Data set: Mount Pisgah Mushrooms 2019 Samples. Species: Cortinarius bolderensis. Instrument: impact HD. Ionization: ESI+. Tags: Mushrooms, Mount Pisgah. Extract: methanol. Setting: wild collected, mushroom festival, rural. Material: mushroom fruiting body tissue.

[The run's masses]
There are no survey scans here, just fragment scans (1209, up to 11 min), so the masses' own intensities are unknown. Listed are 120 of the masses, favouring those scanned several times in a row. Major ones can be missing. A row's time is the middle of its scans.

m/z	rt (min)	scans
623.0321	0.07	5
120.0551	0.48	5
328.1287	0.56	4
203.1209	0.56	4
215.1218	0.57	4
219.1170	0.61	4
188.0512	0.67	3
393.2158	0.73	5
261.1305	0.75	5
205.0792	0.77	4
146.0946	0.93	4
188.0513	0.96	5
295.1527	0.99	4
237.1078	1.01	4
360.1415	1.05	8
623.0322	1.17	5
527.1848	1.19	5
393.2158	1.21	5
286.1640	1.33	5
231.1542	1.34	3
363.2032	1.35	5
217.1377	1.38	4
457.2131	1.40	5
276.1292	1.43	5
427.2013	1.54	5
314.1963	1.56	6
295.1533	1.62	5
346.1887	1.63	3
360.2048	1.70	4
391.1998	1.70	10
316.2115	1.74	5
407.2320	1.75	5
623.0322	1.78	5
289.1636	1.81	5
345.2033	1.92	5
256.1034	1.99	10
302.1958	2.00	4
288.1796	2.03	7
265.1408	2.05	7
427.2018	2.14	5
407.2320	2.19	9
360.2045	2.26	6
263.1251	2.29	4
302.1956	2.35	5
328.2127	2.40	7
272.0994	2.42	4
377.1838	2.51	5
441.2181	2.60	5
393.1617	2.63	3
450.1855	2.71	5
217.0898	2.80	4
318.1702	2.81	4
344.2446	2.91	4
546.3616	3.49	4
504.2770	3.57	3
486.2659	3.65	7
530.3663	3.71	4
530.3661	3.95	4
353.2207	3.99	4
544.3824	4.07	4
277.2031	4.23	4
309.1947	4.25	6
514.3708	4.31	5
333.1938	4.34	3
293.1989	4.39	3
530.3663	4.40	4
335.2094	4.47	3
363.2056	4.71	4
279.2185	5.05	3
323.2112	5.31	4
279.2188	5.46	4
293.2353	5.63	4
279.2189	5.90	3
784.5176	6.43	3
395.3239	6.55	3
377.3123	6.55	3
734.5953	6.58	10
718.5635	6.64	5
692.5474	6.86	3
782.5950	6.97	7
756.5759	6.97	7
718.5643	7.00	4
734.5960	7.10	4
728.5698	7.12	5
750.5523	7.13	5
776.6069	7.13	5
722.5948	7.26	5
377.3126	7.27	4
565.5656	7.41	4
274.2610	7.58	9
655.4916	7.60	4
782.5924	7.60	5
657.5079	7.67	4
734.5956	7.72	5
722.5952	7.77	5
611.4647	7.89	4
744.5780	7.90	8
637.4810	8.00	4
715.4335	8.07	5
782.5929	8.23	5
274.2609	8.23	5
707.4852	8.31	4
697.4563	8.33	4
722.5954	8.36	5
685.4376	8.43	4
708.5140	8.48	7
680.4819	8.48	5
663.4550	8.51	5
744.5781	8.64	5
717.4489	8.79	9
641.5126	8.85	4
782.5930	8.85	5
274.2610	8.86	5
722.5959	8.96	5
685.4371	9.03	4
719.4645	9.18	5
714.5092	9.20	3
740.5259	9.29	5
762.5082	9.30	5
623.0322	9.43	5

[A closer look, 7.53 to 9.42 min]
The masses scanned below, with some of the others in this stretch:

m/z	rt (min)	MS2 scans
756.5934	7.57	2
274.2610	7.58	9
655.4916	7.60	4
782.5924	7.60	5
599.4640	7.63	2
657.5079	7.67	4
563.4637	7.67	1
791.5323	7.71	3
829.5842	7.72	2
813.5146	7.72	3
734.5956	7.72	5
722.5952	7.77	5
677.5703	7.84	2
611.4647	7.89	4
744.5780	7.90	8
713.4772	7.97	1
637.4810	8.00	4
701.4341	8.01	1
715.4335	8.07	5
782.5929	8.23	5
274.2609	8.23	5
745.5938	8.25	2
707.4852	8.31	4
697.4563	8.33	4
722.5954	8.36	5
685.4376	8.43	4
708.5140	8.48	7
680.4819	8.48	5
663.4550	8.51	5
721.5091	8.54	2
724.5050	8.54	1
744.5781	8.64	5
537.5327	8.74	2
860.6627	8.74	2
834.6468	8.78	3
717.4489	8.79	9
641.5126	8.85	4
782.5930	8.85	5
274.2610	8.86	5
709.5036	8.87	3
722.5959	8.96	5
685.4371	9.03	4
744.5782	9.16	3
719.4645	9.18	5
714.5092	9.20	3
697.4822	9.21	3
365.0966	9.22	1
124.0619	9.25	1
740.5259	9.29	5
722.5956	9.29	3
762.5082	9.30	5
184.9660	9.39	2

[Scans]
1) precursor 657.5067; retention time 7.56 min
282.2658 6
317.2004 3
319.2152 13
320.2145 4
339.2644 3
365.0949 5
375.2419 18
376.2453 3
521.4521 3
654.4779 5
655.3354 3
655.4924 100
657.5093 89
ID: Formula candidates: C36H69N2O8+, score 0.26.

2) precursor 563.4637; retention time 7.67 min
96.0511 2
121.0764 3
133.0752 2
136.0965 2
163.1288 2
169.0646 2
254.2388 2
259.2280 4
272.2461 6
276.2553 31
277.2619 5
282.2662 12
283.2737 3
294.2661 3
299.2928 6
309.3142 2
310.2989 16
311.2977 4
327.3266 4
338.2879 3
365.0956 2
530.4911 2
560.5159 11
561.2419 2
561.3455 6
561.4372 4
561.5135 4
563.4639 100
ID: Small ions: 136.0965 C5H14NO3+, 133.0752 C8H9N2+, 121.0764 C7H9N2+. Formula candidates: C30H63N2O7+, score 0.10.

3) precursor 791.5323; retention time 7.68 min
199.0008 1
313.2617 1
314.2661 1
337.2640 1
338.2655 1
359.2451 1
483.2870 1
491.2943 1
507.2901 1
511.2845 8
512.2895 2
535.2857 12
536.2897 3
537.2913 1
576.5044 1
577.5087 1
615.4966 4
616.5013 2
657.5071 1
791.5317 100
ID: Ion formula probably C45H75O11+. This ion alone may not settle the call.

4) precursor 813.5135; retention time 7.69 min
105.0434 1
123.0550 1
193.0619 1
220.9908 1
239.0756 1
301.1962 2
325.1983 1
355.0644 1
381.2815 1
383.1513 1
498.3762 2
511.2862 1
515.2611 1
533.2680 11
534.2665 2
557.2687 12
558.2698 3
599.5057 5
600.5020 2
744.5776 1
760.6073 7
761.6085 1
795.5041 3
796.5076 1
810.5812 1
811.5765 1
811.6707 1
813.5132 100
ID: Ion formula probably C45H74NaO11+.

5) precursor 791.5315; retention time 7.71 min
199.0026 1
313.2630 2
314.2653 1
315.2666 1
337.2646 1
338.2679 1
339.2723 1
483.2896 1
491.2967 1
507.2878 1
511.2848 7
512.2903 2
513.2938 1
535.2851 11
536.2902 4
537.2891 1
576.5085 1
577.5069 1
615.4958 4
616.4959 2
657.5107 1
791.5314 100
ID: Ion formula probably C45H75O11+. This ion alone may not settle the call.

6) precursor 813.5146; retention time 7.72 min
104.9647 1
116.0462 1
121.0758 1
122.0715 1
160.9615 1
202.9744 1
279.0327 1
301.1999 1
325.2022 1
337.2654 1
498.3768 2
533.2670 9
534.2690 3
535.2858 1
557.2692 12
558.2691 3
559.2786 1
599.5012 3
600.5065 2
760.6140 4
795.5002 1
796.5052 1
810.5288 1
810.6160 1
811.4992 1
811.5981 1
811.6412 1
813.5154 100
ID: Ion formula probably C45H74NaO11+.

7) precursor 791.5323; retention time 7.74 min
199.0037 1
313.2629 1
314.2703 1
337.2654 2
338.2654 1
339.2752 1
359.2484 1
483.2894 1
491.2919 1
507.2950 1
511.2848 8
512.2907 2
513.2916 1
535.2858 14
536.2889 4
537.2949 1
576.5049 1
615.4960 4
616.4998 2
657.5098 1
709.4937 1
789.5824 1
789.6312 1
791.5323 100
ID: Ion formula probably C45H75O11+. This ion alone may not settle the call.

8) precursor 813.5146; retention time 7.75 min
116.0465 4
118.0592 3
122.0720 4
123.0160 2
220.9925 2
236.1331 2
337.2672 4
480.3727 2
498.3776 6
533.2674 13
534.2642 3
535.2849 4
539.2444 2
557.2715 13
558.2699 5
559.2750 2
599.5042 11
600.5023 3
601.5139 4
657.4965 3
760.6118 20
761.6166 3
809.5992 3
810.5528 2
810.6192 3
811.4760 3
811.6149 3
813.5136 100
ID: Ion formula probably C45H74NaO11+. This scan alone may not settle the call.

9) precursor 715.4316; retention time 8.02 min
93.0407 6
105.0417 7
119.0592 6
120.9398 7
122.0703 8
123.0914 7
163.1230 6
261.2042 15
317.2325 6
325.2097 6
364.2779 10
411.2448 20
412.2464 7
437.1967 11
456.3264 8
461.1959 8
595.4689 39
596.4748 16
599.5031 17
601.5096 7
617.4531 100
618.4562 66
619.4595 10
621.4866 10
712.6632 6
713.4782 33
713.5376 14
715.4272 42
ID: Likely the lipid PA 36:6 (C39H65O8P, [M+Na]+). Estimated probability 0.75.
Peaks: 715.4272: precursor; 617.4531: C39H62NaO4+; 595.4689: C37H64NaO4+; 317.2325: C17H33O5+

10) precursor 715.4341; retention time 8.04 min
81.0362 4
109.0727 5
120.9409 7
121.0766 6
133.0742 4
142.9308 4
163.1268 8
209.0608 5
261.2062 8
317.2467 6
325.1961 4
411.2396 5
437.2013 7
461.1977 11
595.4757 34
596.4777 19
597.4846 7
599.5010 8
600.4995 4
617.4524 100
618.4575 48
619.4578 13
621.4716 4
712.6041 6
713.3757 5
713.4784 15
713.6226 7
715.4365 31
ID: Ion formula probably C39H65NaO8P+.

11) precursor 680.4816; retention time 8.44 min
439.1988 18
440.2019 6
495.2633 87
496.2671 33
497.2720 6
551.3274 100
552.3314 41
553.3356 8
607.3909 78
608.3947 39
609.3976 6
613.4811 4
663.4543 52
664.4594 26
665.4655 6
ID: Likely Tris(2,4-di-tert-butylphenyl)phosphate, CC(C)(C)c1ccc(OP(=O)(Oc2ccc(C(C)(C)C)cc2C(C)(C)C)Oc2ccc(C(C)(C)C)cc2C(C)(C)C)c(C(C)(C)C)c1 (C42H63O4P, [M+NH4]+). Estimated probability 0.80.
Possible structures for C42H63O4P [M+NH4]+ (probability): Tris(2,4-di-tert-butylphenyl)phosphate, CC(C)(C)c1ccc(OP(=O)(Oc2ccc(C(C)(C)C)cc2C(C)(C)C)Oc2ccc(C(C)(C)C)cc2C(C)(C)C)c(C(C)(C)C)c1: 0.80; not listed: 0.20
Peaks: 663.4543: C42H64O4P+; 607.3909: C38H56O4P+; 551.3274: C34H48O4P+; 495.2633: C30H40O4P+

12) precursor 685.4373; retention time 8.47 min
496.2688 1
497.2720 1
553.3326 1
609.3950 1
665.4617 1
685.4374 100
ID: Elutes with scan 11, and the two masses fit one molecule, C42H63O4P, as [M+NH4]+ there and [M+Na]+ here. The ion is then C42H63NaO4P+.

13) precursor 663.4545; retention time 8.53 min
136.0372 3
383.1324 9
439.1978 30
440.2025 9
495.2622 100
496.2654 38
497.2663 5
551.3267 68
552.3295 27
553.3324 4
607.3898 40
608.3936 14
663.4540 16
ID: Elutes with scan 11, and the two masses fit one molecule, C42H63O4P, as [M+NH4]+ there and [M+H]+ here. The ion is then C42H64O4P+.

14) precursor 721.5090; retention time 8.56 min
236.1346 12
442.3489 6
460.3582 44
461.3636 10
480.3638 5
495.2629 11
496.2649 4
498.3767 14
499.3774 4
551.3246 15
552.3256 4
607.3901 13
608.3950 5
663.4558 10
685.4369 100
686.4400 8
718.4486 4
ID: Ion formula probably C44H70N2O4P+. This ion alone may not settle the call.

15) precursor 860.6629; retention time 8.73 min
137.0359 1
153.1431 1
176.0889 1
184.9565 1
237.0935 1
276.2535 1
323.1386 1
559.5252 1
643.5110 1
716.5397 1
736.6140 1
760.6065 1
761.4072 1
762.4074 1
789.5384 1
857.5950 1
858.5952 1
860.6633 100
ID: Ion formula probably C49H91NNaO9+. This ion alone may not settle the call.

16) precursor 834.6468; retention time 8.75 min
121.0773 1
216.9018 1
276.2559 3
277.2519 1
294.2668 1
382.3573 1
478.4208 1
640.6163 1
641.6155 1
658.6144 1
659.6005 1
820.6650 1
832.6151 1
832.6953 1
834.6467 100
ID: Ion formula probably C47H89NNaO9+. This ion alone may not settle the call.

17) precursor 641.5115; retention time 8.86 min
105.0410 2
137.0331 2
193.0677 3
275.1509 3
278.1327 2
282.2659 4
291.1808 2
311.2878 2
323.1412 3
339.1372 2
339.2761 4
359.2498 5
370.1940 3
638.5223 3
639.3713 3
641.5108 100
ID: Ion formula probably C39H70NaO5+. This scan alone may not settle the call.

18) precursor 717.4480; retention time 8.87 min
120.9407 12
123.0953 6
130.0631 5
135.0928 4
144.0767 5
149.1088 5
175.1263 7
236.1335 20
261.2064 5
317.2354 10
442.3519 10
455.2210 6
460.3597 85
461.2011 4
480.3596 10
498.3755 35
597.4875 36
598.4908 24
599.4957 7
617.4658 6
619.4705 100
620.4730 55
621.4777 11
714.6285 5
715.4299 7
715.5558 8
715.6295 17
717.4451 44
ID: Likely formula C39H67O8P ([M+Na]+, ion C39H67NaO8P+).

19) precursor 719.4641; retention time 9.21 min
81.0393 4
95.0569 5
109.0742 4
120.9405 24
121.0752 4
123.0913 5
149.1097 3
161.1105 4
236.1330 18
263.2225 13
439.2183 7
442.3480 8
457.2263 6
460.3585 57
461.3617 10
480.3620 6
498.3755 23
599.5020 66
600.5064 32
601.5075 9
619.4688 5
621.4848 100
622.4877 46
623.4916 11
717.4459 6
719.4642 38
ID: Ion formula probably C39H69NaO8P+. Estimated probability 0.51.
Peaks: 719.4642: precursor; 621.4848: C39H66NaO4+; 599.5020: C37H68NaO4+; 263.2225: C14H31O4+

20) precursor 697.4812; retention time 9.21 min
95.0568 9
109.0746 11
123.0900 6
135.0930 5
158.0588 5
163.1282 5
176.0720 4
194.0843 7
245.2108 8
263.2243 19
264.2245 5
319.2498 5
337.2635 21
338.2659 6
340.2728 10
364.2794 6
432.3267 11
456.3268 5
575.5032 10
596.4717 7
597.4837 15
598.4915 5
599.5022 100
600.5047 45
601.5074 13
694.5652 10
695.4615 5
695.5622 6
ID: Likely formula C39H69O8P ([M+H]+, ion C39H70O8P+).

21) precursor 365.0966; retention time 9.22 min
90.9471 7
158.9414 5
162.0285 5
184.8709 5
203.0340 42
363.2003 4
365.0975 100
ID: Formula candidates: C14H18N2NaO8+, score 0.09.

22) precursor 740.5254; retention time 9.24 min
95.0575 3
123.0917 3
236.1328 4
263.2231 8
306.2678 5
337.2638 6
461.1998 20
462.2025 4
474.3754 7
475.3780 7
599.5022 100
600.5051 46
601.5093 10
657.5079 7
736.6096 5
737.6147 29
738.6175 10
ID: phosphatidylethanolamine; PE 36:4; C41H74NO8P; [M+H]+. Only the total of carbons and double bonds is known.
Peaks: 599.5022: C39H67O4+; 475.3780: C30H51O4+; 263.2231: C14H31O4+

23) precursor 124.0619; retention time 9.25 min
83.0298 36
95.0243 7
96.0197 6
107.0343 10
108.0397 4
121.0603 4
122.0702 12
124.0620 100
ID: Neutral losses: NH3 to 107.0343. Small ions: 95.0243 C4H3N2O+.

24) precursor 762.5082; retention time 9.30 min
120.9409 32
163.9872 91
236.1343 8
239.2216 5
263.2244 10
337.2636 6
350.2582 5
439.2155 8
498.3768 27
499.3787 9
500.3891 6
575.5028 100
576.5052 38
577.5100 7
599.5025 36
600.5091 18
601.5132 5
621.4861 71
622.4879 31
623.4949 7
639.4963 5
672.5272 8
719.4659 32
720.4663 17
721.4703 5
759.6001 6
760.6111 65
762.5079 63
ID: Appears at about the same time as scan 22, and together they fit one molecule, C41H74NO8P, as [M+H]+ there and [M+Na]+ here. Likely the lipid PE 36:4 (C41H74NO8P, [M+Na]+). This ion alone may not settle the call. Estimated probability 0.84.
Peaks: 762.5079: precursor; 720.4663: C39H70NaO8P+•; 719.4659: C39H69NaO8P+; 500.3891: C28H55NO4P+

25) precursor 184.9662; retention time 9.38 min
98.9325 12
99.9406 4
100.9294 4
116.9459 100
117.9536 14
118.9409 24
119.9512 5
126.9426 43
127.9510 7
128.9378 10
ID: Reads as inorganic or metal-containing ion. Estimated probability 0.80.

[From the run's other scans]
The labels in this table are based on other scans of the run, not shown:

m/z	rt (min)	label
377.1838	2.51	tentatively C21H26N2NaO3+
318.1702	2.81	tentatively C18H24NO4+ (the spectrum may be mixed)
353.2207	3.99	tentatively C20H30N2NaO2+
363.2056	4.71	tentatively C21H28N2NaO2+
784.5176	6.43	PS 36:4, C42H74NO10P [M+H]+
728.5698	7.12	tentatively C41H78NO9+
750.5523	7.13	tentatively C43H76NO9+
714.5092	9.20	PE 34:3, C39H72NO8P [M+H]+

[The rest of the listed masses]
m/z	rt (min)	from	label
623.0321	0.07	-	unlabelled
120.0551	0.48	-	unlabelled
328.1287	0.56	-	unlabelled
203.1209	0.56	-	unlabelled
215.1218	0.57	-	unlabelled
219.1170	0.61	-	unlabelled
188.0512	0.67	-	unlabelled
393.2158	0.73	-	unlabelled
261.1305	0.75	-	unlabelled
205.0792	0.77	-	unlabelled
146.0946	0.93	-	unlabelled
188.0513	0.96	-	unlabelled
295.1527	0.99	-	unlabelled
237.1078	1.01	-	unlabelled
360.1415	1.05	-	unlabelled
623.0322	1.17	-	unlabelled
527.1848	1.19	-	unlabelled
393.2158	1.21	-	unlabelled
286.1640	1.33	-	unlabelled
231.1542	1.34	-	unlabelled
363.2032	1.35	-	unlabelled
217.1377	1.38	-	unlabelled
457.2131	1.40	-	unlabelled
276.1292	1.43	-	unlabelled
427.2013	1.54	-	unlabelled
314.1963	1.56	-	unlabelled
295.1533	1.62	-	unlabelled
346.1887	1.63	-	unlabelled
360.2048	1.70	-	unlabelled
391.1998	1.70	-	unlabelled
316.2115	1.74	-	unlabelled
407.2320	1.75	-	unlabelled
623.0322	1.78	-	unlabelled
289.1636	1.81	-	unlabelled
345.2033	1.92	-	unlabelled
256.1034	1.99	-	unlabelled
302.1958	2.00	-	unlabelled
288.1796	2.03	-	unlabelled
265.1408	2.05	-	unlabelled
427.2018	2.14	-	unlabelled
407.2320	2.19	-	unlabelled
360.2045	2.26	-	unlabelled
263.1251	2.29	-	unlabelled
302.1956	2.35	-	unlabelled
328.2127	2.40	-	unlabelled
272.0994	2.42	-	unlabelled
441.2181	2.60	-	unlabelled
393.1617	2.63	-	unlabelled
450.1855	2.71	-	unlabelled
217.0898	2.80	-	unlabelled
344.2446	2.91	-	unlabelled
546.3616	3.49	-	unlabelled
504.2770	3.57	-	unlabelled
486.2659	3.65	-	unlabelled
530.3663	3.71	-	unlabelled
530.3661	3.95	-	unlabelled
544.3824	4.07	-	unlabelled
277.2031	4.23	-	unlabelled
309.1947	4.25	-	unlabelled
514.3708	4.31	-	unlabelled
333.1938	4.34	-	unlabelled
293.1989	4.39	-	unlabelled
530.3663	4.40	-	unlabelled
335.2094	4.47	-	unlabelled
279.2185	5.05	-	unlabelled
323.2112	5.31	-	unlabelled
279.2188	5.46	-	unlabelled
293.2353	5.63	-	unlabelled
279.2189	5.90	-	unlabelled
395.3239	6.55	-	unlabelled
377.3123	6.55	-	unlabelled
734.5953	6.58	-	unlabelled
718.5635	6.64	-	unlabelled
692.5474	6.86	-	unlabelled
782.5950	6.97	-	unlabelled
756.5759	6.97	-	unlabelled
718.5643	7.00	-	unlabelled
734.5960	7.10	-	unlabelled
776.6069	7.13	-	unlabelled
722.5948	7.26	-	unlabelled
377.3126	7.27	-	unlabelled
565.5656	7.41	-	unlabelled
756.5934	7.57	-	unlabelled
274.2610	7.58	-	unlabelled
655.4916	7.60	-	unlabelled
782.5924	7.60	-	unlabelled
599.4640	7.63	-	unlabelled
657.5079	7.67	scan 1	unlabelled
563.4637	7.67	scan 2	unlabelled
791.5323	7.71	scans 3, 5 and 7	tentatively C45H75O11+
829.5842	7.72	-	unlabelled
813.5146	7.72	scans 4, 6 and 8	tentatively C45H74NaO11+
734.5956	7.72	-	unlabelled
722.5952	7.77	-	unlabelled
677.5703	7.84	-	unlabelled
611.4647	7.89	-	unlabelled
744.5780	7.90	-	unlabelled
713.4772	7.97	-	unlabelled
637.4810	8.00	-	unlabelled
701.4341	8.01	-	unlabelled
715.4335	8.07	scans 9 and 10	likely PA 36:6, C39H65O8P [M+Na]+
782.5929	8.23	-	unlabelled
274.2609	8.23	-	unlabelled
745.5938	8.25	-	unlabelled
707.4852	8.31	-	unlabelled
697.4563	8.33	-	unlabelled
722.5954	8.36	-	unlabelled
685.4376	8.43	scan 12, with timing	probably [M+Na]+ of the molecule that gives 680.4819 (likely Tris(2,4-di-tert-butylphenyl)phosphate), usually a lab contaminant
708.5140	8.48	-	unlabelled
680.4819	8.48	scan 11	likely Tris(2,4-di-tert-butylphenyl)phosphate, C42H63O4P [M+NH4]+, usually a lab contaminant
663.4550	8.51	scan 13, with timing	probably [M+H]+ of the molecule that gives 680.4819 (likely Tris(2,4-di-tert-butylphenyl)phosphate), usually a lab contaminant
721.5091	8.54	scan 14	tentatively C44H70N2O4P+
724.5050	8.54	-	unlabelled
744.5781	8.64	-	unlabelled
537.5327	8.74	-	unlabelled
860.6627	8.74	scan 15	tentatively C49H91NNaO9+
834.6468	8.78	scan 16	tentatively C47H89NNaO9+
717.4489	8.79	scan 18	probably C39H67O8P [M+Na]+
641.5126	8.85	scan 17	tentatively C39H70NaO5+
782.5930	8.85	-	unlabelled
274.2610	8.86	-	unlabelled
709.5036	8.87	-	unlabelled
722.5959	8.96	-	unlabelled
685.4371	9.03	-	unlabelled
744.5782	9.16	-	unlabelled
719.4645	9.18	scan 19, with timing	probably [M+Na]+ of the molecule that gives 697.4822 (C39H69O8P)
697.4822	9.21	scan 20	probably C39H69O8P [M+H]+
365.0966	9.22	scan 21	unlabelled
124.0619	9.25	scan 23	unlabelled
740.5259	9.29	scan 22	PE 36:4, C41H74NO8P [M+H]+
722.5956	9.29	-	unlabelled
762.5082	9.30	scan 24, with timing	probably [M+Na]+ of the molecule that gives 740.5259 (PE 36:4)
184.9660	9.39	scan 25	probably an inorganic or metal-containing ion
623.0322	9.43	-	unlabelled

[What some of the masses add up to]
- At 8.48 min, 3 masses probably come from one molecule, likely Tris(2,4-di-tert-butylphenyl)phosphate (C42H63O4P), usually a lab contaminant: 680.4819 [M+NH4]+, 663.4550 [M+H]+ and 685.4376 [M+Na]+.
- At 9.21 min, 2 masses probably come from one molecule, C39H69O8P: 697.4822 [M+H]+ and 719.4645 [M+Na]+.
- At 9.29 min, 2 masses probably come from one molecule, PE 36:4 (C41H74NO8P): 740.5259 [M+H]+ and 762.5082 [M+Na]+.